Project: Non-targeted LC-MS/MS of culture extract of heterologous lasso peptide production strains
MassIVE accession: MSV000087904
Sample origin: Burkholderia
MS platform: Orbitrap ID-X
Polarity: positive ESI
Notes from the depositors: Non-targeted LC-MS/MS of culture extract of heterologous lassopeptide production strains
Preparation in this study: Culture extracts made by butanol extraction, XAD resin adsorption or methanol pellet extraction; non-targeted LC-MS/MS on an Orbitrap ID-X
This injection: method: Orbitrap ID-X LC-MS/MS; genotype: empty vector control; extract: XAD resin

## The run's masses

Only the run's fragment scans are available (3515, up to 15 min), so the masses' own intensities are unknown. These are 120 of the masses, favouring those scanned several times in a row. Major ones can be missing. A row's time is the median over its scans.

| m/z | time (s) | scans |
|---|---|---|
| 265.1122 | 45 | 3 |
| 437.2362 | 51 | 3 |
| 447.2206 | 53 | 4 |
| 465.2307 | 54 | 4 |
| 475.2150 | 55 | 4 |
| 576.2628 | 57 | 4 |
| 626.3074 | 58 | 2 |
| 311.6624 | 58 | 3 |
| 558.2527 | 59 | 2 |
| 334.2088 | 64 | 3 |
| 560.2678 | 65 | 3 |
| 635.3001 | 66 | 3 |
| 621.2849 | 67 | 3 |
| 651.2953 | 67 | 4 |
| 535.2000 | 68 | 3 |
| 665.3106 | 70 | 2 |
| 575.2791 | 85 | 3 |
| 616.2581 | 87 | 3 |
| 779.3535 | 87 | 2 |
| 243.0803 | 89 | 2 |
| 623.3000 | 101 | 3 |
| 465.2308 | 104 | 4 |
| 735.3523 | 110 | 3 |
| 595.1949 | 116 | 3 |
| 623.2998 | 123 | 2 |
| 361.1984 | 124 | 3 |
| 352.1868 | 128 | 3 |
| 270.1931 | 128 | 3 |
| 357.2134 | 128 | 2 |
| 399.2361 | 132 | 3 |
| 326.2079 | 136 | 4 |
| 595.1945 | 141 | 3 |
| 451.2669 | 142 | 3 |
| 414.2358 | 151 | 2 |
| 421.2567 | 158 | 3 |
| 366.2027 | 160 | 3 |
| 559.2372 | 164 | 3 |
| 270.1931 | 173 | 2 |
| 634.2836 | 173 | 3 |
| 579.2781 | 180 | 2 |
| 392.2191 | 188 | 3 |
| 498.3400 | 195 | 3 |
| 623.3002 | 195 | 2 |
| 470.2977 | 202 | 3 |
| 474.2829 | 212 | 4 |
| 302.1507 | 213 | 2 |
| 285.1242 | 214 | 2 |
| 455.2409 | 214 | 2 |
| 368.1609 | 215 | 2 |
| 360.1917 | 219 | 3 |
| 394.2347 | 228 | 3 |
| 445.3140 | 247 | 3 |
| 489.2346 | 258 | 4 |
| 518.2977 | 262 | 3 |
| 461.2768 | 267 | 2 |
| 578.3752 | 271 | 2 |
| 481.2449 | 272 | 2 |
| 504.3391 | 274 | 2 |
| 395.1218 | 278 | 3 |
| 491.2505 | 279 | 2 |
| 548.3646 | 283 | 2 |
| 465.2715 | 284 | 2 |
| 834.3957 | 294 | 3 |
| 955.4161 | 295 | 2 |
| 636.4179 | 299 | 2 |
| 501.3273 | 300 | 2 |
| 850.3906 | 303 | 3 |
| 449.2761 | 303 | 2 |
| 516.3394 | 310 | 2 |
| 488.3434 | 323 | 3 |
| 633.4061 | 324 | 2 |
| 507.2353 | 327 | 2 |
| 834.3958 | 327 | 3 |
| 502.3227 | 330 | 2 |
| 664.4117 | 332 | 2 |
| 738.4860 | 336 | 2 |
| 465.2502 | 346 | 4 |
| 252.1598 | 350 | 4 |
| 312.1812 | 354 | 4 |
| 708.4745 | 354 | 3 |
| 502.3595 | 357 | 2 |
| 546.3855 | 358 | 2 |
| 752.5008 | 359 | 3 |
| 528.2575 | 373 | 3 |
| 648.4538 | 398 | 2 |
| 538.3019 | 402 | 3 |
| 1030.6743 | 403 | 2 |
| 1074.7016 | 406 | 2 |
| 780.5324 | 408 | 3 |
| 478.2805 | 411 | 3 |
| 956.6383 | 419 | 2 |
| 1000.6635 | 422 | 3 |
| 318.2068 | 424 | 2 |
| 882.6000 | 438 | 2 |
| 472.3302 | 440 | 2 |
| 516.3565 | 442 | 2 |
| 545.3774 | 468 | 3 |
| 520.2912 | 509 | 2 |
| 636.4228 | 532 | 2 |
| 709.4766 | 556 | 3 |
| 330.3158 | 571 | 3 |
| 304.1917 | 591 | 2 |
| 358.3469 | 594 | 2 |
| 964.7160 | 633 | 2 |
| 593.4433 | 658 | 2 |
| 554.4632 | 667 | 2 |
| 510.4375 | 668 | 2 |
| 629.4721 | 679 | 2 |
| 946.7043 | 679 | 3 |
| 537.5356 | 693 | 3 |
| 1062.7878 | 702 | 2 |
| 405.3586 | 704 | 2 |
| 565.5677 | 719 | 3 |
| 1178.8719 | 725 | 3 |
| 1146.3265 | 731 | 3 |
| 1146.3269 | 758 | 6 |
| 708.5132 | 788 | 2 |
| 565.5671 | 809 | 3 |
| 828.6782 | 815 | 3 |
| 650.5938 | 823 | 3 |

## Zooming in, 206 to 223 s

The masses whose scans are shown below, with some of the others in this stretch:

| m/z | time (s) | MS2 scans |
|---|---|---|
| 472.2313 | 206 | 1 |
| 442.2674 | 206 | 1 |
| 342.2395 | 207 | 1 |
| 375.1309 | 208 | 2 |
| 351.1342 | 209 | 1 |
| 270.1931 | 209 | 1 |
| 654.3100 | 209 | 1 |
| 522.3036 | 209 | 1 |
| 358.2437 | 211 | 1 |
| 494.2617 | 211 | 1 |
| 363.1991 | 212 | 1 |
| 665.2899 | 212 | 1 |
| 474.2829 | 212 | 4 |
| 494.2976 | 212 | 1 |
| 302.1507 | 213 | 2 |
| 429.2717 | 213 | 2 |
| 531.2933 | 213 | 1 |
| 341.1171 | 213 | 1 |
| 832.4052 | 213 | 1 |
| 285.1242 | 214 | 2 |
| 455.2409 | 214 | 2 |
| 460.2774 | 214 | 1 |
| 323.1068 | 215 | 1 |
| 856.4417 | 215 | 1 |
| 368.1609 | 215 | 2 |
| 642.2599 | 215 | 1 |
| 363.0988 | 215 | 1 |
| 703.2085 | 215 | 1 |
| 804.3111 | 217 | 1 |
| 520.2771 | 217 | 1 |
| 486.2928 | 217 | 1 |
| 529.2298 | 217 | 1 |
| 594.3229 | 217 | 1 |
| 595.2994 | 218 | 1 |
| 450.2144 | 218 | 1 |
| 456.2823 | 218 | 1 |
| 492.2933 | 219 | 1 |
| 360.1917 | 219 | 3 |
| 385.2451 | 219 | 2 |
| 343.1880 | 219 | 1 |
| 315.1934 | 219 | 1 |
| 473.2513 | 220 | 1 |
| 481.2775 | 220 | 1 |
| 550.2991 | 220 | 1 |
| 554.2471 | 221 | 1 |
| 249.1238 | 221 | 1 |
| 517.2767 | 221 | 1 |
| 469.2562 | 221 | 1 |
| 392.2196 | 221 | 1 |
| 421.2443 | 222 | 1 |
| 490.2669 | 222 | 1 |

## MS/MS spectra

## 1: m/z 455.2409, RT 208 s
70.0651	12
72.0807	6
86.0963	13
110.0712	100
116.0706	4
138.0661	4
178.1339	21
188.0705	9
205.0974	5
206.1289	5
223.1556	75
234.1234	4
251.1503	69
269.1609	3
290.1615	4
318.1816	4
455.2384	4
[M+H]+ of C23H30N6O4; a weak lead is CC(C)CC(NC(=O)C(N)Cc1cnc[nH]1)C(=O)NC(Cc1c[nH]c2ccccc12)C(=O)O or something close to it. Class: Polypeptides.
Peak formulas, by exact mass:
  70.0651 C4H8N+
  72.0807 C4H10N+
  86.0963 C5H12N+
  110.0712 C5H8N3+
  178.1339 C10H16N3+
  188.0705 C11H10NO2+
  205.0974 C11H13N2O2+
  206.1289 C11H16N3O+
  223.1556 C11H19N4O+
  251.1503 C12H19N4O2+
  290.1615 C14H20N5O2+
  455.2384 precursor
Chance of each structure for C23H30N6O4 [M+H]+:
  CC(C)CC(NC(=O)C(N)Cc1cnc[nH]1)C(=O)NC(Cc1c[nH]c2ccccc12)C(=O)O (0.42)
  CCC(C)C(NC(=O)C(N)Cc1cnc[nH]1)C(=O)NC(Cc1c[nH]c2ccccc12)C(=O)O (0.18)
  not listed (0.40)

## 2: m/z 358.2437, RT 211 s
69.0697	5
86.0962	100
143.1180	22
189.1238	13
The ion is C15H36NO8+. This scan alone may not settle the call.
Peak formulas, by exact mass:
  69.0697 C5H9+

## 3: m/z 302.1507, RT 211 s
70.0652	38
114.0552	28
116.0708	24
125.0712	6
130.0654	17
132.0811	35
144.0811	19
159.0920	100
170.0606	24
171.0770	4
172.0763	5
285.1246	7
C16H19N3O3, [M+H]+: trp-pro or an isomer (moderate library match). NC(Cc1c[nH]c2ccccc12)C(=O)N1CCCC1C(=O)O.
Peak formulas, by exact mass:
  132.0811 C9H10N+
  144.0811 C10H10N+
  159.0920 C10H11N2+
  170.0606 C11H8NO+

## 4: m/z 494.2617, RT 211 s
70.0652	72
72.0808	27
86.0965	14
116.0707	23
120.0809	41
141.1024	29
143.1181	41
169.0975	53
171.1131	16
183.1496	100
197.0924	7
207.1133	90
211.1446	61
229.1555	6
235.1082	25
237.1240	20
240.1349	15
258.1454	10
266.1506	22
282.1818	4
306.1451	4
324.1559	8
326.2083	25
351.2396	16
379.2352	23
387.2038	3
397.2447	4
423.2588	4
Likely formula C23H35N5O7 ([M+H]+, ion C23H36N5O7+).
Peak formulas, by exact mass:
  70.0652 C4H8N+
  72.0808 C4H10N+
  86.0965 C5H12N+
  116.0707 C5H10NO2+
  120.0809 C8H10N+
  141.1024 C7H13N2O+
  143.1181 C7H15N2O+
  169.0975 C8H13N2O2+
  171.1131 C8H15N2O2+
  183.1496 C10H19N2O+
  197.0924 C9H13N2O3+
  207.1133 C11H15N2O2+
  211.1446 C11H19N2O2+
  229.1555 C11H21N2O3+
  235.1082 C12H15N2O3+
  237.1240 C12H17N2O3+
  240.1349 C11H18N3O3+
  258.1454 C11H20N3O4+
  266.1506 C13H20N3O3+
  282.1818 C14H24N3O3+
  324.1559 C15H22N3O5+
  326.2083 C16H28N3O4+
  351.2396 C18H31N4O3+
  379.2352 C19H31N4O4+

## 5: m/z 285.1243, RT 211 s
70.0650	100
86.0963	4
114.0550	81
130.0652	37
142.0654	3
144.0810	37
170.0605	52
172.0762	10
Elutes with scan 3, and the two masses fit one molecule, C16H19N3O3, as [M+H]+ there and [M+H-NH3]+ here. That would make the ion C16H17N2O3+.
Peak formulas, by exact mass:
  70.0650 C4H8N+
  114.0550 C5H8NO2+
  130.0652 C9H8N+
  144.0810 C10H10N+
  170.0605 C11H8NO+
  172.0762 C11H10NO+

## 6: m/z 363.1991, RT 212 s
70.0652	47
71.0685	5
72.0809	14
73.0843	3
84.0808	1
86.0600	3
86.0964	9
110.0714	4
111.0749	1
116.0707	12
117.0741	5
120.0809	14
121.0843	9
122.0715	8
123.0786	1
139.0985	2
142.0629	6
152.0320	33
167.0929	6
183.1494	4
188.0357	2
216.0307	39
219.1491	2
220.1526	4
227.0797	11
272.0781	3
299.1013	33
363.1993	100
Small ions: 167.0929 C7H11N4O+, 122.0715 C6H8N3+, 120.0809 C8H10N+, 116.0707 C5H10NO2+, 110.0714 C5H8N3+, 86.0964 C5H12N+, 86.0600 C4H8NO+, 72.0809 C4H10N+, 70.0652 C4H8N+.

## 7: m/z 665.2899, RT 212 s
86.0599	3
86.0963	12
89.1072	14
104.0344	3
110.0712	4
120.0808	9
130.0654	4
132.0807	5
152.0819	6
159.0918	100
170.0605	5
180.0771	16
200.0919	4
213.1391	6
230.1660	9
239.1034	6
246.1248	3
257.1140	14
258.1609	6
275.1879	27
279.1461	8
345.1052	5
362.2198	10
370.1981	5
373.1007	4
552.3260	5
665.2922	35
Small ions: 159.0918 C10H11N2+, 152.0819 C7H10N3O+, 132.0807 C9H10N+, 120.0808 C8H10N+, 89.1072 C4H13N2+, 86.0963 C5H12N+.

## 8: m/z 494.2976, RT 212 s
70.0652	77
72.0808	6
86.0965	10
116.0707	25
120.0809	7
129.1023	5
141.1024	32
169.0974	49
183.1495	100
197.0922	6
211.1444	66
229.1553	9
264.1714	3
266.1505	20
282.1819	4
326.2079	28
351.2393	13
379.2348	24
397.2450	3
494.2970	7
Likely formula C24H39N5O6 ([M+H]+, ion C24H40N5O6+).
Peak formulas, by exact mass:
  70.0652 C4H8N+
  72.0808 C4H10N+
  86.0965 C5H12N+
  116.0707 C5H10NO2+
  120.0809 C8H10N+
  129.1023 C6H13N2O+
  141.1024 C7H13N2O+
  169.0974 C8H13N2O2+
  183.1495 C10H19N2O+
  197.0922 C9H13N2O3+
  211.1444 C11H19N2O2+
  229.1553 C11H21N2O3+
  266.1505 C13H20N3O3+
  282.1819 C14H24N3O3+
  326.2079 C16H28N3O4+
  351.2393 C18H31N4O3+
  379.2348 C19H31N4O4+
  494.2970 precursor

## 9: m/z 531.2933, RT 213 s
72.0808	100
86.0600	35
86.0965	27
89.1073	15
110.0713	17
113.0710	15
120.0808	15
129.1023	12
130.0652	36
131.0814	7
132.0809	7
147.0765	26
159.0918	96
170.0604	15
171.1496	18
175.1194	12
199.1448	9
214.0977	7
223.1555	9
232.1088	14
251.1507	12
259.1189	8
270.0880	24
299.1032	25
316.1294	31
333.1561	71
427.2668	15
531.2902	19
Ion formula probably C26H39N6O6+.
Peak formulas, by exact mass:
  72.0808 C4H10N+
  86.0600 C4H8NO+
  86.0965 C5H12N+
  89.1073 C4H13N2+
  110.0713 C5H8N3+
  113.0710 C5H9N2O+
  120.0808 C8H10N+
  129.1023 C6H13N2O+
  130.0652 C9H8N+
  131.0814 C5H11N2O2+
  132.0809 C9H10N+
  147.0765 C5H11N2O3+
  159.0918 C10H11N2+
  170.0604 C11H8NO+
  171.1496 C9H19N2O+
  175.1194 C6H15N4O2+
  199.1448 C10H19N2O2+
  214.0977 C12H12N3O+
  223.1555 C11H19N4O+
  232.1088 C12H14N3O2+
  251.1507 C12H19N4O2+
  259.1189 C13H15N4O2+
  270.0880 C14H12N3O3+
  299.1032 C16H15N2O4+
  316.1294 C16H18N3O4+
  333.1561 C16H21N4O4+
  427.2668 C19H35N6O5+
  531.2902 precursor
Chance of each structure for C26H38N6O6 [M+H]+:
  CC(C)C(N)C(=O)NC(C(=O)NC(Cc1c[nH]c2ccccc12)C(=O)NC(CCC(N)=O)C(=O)O)C(C)C (in silico) (0.08)
  CC(C)C(N)C(=O)NC(C(=O)NC(CCC(N)=O)C(=O)NC(Cc1c[nH]c2ccccc12)C(=O)O)C(C)C (in silico) (0.03)
  not listed (0.89)

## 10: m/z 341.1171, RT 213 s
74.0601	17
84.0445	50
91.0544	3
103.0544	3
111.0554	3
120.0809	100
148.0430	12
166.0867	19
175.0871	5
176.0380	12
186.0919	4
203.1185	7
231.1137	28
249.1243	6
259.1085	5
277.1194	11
Likely formula C15H20N2O5S ([M+H]+, ion C15H21N2O5S+).
Peak formulas, by exact mass:
  74.0601 C3H8NO+
  84.0445 C4H6NO+
  120.0809 C8H10N+
  148.0430 C5H10NO2S+
  166.0867 C9H12NO2+
  175.0871 C10H11N2O+
  176.0380 C6H10NO3S+
  186.0919 C12H12NO+
  203.1185 C12H15N2O+
  231.1137 C13H15N2O2+
  249.1243 C13H17N2O3+ (loss of C2H4O2S)
  259.1085 C14H15N2O3+
  277.1194 C14H17N2O4+ (loss of CH4OS)
Chance of each structure for C15H20N2O5S [M+H]+:
  CS(=O)CCC(NC=O)C(=O)NC(Cc1ccccc1)C(=O)O (in silico) (0.21)
  not listed (0.79)

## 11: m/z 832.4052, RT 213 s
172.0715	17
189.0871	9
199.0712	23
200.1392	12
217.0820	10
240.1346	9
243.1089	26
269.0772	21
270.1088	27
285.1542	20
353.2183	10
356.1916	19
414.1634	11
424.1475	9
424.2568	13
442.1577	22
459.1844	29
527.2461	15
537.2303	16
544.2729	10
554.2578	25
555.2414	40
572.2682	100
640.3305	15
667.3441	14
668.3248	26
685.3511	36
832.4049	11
Small ions: 172.0715 C6H10N3O3+.

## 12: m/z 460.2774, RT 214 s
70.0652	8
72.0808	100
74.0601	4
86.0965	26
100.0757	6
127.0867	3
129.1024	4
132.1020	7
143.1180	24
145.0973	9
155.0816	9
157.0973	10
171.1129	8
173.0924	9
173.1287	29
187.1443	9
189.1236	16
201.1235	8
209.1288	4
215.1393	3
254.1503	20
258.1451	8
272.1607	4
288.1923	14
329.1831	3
Likely formula C20H37N5O7 ([M+H]+, ion C20H38N5O7+).
Peak formulas, by exact mass:
  70.0652 C4H8N+
  72.0808 C4H10N+
  86.0965 C5H12N+
  100.0757 C5H10NO+
  132.1020 C6H14NO2+
  143.1180 C7H15N2O+
  145.0973 C6H13N2O2+
  155.0816 C7H11N2O2+
  157.0973 C7H13N2O2+
  171.1129 C8H15N2O2+
  173.0924 C7H13N2O3+
  173.1287 C8H17N2O2+
  187.1443 C9H19N2O2+
  189.1236 C8H17N2O3+
  201.1235 C9H17N2O3+
  254.1503 C12H20N3O3+
  258.1451 C11H20N3O4+
  272.1607 C12H22N3O4+
  288.1923 C13H26N3O4+

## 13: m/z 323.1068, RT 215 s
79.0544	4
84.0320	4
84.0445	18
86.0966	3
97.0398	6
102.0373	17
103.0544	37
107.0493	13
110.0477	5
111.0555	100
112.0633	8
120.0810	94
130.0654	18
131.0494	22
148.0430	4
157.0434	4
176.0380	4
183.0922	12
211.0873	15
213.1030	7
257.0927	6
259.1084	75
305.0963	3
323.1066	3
Ion formula probably C15H19N2O4S+.
Peak formulas, by exact mass:
  84.0445 C4H6NO+
  97.0398 C4H5N2O+
  102.0373 C4H8NS+
  103.0544 C8H7+
  107.0493 C7H7O+
  111.0555 C5H7N2O+
  120.0810 C8H10N+
  130.0654 C9H8N+
  131.0494 C9H7O+
  157.0434 C6H9N2OS+
  176.0380 C6H10NO3S+
  183.0922 C12H11N2+
  211.0873 C13H11N2O+
  213.1030 C13H13N2O+
  257.0927 C14H13N2O3+
  259.1084 C14H15N2O3+ (loss of CH4OS)
  323.1066 precursor

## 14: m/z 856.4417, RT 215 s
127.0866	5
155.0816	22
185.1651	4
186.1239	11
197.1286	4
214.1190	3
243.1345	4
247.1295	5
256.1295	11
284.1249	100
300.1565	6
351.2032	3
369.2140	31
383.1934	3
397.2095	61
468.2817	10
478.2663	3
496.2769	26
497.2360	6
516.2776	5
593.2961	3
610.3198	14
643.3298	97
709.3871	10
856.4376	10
Likely formula C37H61N9O14 ([M+H]+, ion C37H62N9O14+).
Peak formulas, by exact mass:
  127.0866 C6H11N2O+
  155.0816 C7H11N2O2+
  186.1239 C8H16N3O2+
  256.1295 C11H18N3O4+
  643.3298 C28H47N6O11+
  856.4376 precursor
Chance of each structure for C37H61N9O14 [M+H]+:
  CCC(C)C(NC(=O)C(CCC(=O)O)NC(=O)CNC(=O)C1CCCN1C(=O)C(NC(=O)C(N)CC(N)=O)C(C)C)C(=O)NC(C(=O)NC(CCC(=O)O)C(=O)O)C(C)C (in silico) (0.07)
  CC(C)CC(NC(=O)C(CCC(=O)O)NC(=O)CNC(=O)C1CCCN1C(=O)C(NC(=O)C(N)CC(N)=O)C(C)C)C(=O)NC(C(=O)NC(CCC(=O)O)C(=O)O)C(C)C (in silico) (0.04)
  not listed (0.89)

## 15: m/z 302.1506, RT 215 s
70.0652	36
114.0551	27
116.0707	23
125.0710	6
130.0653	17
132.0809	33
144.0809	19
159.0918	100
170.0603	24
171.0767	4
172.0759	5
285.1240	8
[M+H]+ of C16H19N3O3. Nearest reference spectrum trp-pro, NC(Cc1c[nH]c2ccccc12)C(=O)N1CCCC1C(=O)O; the fit is partial, so an isomer is as likely.
Peak formulas, by exact mass:
  132.0809 C9H10N+
  144.0809 C10H10N+
  159.0918 C10H11N2+
  170.0603 C11H8NO+
  285.1240 C16H17N2O3+ (loss of NH3)

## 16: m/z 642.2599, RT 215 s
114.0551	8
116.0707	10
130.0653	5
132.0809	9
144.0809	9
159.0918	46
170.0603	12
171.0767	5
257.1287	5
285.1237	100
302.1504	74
Small ions: 159.0918 C10H11N2+, 144.0809 C10H10N+, 132.0809 C9H10N+, 130.0653 C9H8N+, 116.0707 C5H10NO2+, 114.0551 C5H8NO2+. Ranked ion formulas (unconfirmed): C22H40N7O15+, score 0.22.

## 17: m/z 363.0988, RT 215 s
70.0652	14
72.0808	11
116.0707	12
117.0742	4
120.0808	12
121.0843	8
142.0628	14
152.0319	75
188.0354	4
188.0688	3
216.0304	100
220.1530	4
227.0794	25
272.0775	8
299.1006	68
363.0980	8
Appears at about the same time as scan 10, and together they fit one molecule, C15H20N2O5S, as [M+H]+ there and [M+Na]+ here. So this ion is probably C15H20N2NaO5S+.
Peak formulas, by exact mass:
  70.0652 C4H8N+
  72.0808 C4H10N+
  116.0707 C5H10NO2+
  120.0808 C8H10N+
  142.0628 C8H9NNa+
  152.0319 C5H7NNaO3+
  188.0354 C5H11NNaO3S+
  216.0304 C6H11NNaO4S+
  227.0794 C11H12N2NaO2+
  299.1006 C14H16N2NaO4+ (loss of CH4OS)
  363.0980 precursor

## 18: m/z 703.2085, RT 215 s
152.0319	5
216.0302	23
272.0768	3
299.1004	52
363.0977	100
Appears at about the same time as scan 10, and the two masses fit one molecule, C15H20N2O5S, as [M+H]+ there and [2M+Na]+ here. That would make the ion C30H40N4NaO10S2+.

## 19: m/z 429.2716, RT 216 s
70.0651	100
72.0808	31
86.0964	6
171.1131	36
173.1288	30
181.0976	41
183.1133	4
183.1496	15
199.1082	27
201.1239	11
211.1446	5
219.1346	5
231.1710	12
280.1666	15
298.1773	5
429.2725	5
Likely formula C20H36N4O6 ([M+H]+, ion C20H37N4O6+).
Peak formulas, by exact mass:
  70.0651 C4H8N+
  72.0808 C4H10N+
  86.0964 C5H12N+
  171.1131 C8H15N2O2+
  173.1288 C8H17N2O2+
  181.0976 C9H13N2O2+
  183.1133 C9H15N2O2+
  183.1496 C10H19N2O+
  199.1082 C9H15N2O3+
  201.1239 C9H17N2O3+
  211.1446 C11H19N2O2+
  219.1346 C9H19N2O4+
  231.1710 C11H23N2O3+
  280.1666 C14H22N3O3+
  429.2725 precursor

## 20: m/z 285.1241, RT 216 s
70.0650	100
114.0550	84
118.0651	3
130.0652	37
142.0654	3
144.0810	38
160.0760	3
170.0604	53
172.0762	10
Appears at about the same time as scan 3, and the two masses fit one molecule, C16H19N3O3, as [M+H]+ there and [M+H-NH3]+ here. The ion is then C16H17N2O3+.
Peak formulas, by exact mass:
  70.0650 C4H8N+
  114.0550 C5H8NO2+
  130.0652 C9H8N+
  144.0810 C10H10N+
  170.0604 C11H8NO+
  172.0762 C11H10NO+

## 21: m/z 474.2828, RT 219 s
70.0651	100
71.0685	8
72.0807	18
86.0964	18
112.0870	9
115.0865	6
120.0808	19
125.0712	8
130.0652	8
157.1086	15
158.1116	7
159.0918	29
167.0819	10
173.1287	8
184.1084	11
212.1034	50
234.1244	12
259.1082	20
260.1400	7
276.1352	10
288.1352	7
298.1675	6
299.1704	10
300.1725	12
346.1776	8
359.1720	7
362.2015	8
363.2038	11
Likely formula C23H35N7O4 ([M+H]+, ion C23H36N7O4+). This scan alone may not settle the call.
Peak formulas, by exact mass:
  70.0651 C4H8N+
  72.0807 C4H10N+
  86.0964 C5H12N+
  112.0870 C5H10N3+
  115.0865 C5H11N2O+
  120.0808 C8H10N+
  125.0712 C6H9N2O+
  130.0652 C9H8N+
  157.1086 C6H13N4O+
  159.0918 C10H11N2+
  167.0819 C8H11N2O2+
  173.1287 C8H17N2O2+
  184.1084 C8H14N3O2+
  212.1034 C9H14N3O3+
  234.1244 C12H16N3O2+
  259.1082 C14H15N2O3+
  260.1400 C14H18N3O2+
  276.1352 C14H18N3O3+
  288.1352 C15H18N3O3+
  346.1776 C18H24N3O4+
  359.1720 C18H23N4O4+
  363.2038 C18H27N4O4+

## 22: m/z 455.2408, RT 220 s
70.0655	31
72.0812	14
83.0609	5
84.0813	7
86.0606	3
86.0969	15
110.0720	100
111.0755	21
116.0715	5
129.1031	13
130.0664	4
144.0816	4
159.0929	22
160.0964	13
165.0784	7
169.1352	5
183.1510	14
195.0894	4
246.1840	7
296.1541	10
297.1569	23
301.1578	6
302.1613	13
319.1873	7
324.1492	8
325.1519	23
Likely formula C23H30N6O4 ([M+H]+, ion C23H31N6O4+).
Peak formulas, by exact mass:
  70.0655 C4H8N+
  72.0812 C4H10N+
  83.0609 C4H7N2+
  84.0813 C5H10N+
  86.0969 C5H12N+
  110.0720 C5H8N3+
  116.0715 C5H10NO2+
  129.1031 C6H13N2O+
  160.0964 C7H14NO3+
  297.1569 C13H21N4O4+
  302.1613 C15H20N5O2+
  319.1873 C15H23N6O2+
  324.1492 C22H18N3+
Chance of each structure for C23H30N6O4 [M+H]+:
  CCC(C)C(NC(=O)C(Cc1c[nH]c2ccccc12)NC(=O)C(N)Cc1cnc[nH]1)C(=O)O (0.11)
  CC(C)CC(NC(=O)C(Cc1c[nH]c2ccccc12)NC(=O)C(N)Cc1cnc[nH]1)C(=O)O (0.07)
  not listed (0.82)

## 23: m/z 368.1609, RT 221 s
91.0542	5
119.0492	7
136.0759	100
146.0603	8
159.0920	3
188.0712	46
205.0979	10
[M+H]+ of C20H21N3O4; probably YW dipeptide, NC(Cc1ccc(O)cc1)C(=O)NC(Cc1c[nH]c2ccccc12)C(=O)O or a near isomer. Class: Carboxylic acids and derivatives.
Peak formulas, by exact mass:
  91.0542 C7H7+
  119.0492 C8H7O+
  136.0759 C8H10NO+
  146.0603 C9H8NO+
  188.0712 C11H10NO2+
  205.0979 C11H13N2O2+

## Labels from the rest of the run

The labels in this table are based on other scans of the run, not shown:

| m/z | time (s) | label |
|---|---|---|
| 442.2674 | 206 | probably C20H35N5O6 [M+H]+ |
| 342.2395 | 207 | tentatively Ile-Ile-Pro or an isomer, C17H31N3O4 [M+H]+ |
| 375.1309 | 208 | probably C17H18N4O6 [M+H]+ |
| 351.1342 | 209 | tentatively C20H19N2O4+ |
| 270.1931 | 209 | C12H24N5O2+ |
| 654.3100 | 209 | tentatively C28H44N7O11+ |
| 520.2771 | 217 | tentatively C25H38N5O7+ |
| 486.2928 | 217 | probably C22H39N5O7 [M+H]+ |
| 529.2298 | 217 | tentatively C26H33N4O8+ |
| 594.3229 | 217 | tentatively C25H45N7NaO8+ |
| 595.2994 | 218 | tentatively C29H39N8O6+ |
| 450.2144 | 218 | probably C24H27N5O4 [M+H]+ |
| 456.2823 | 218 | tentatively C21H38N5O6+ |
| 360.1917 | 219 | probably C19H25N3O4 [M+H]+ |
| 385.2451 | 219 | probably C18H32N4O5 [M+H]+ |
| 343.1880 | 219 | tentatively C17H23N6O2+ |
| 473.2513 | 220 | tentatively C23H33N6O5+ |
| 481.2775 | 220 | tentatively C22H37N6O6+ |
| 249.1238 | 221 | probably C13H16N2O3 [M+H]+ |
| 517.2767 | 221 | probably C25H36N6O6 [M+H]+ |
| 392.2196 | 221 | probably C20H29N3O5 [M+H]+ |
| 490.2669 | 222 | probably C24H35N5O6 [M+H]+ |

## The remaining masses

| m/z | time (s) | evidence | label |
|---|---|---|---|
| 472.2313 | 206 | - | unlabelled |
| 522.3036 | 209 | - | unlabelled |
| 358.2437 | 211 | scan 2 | probably C15H36NO8+ |
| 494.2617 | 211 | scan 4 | probably C23H35N5O7 [M+H]+ |
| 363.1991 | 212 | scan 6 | unlabelled |
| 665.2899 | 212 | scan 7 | unlabelled |
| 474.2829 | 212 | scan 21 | probably C23H35N7O4 [M+H]+ |
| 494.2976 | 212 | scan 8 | probably C24H39N5O6 [M+H]+ |
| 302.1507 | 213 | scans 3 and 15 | tentatively trp-pro or an isomer, C16H19N3O3 [M+H]+ |
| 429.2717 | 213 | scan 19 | probably C20H36N4O6 [M+H]+ |
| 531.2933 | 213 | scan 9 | tentatively C26H39N6O6+ |
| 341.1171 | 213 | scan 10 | probably C15H20N2O5S [M+H]+ |
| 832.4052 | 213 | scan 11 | unlabelled |
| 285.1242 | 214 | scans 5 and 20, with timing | probably [M+H-NH3]+ of the molecule that gives 302.1507 (tentatively trp-pro or an isomer) |
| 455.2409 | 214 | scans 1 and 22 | tentatively CC(C)CC(NC(=O)C(N)Cc1cnc[nH]1)C(=O)NC(Cc1c[nH]c2ccccc12)C(=O)O or an isomer, C23H30N6O4 [M+H]+ |
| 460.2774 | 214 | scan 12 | probably C20H37N5O7 [M+H]+ |
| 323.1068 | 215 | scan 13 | tentatively C15H19N2O4S+ |
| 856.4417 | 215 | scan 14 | probably C37H61N9O14 [M+H]+ |
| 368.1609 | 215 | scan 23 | likely YW dipeptide or an isomer, C20H21N3O4 [M+H]+ |
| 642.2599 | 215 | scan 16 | unlabelled |
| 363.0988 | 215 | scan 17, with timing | probably [M+Na]+ of the molecule that gives 341.1171 (C15H20N2O5S) |
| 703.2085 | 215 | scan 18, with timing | probably [2M+Na]+ of the molecule that gives 341.1171 (C15H20N2O5S) |
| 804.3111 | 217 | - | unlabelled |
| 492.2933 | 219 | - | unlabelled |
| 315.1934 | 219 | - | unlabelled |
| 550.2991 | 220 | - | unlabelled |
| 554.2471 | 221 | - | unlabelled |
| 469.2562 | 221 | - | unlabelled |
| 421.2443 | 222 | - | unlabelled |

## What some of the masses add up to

- At 213 s, 2 masses probably come from one molecule, tentatively trp-pro or an isomer (C16H19N3O3): 302.1507 [M+H]+ and 285.1242 [M+H-NH3]+.
- At 213 s, 3 masses probably come from one molecule, C15H20N2O5S: 341.1171 [M+H]+, 363.0988 [M+Na]+ and 703.2085 [2M+Na]+.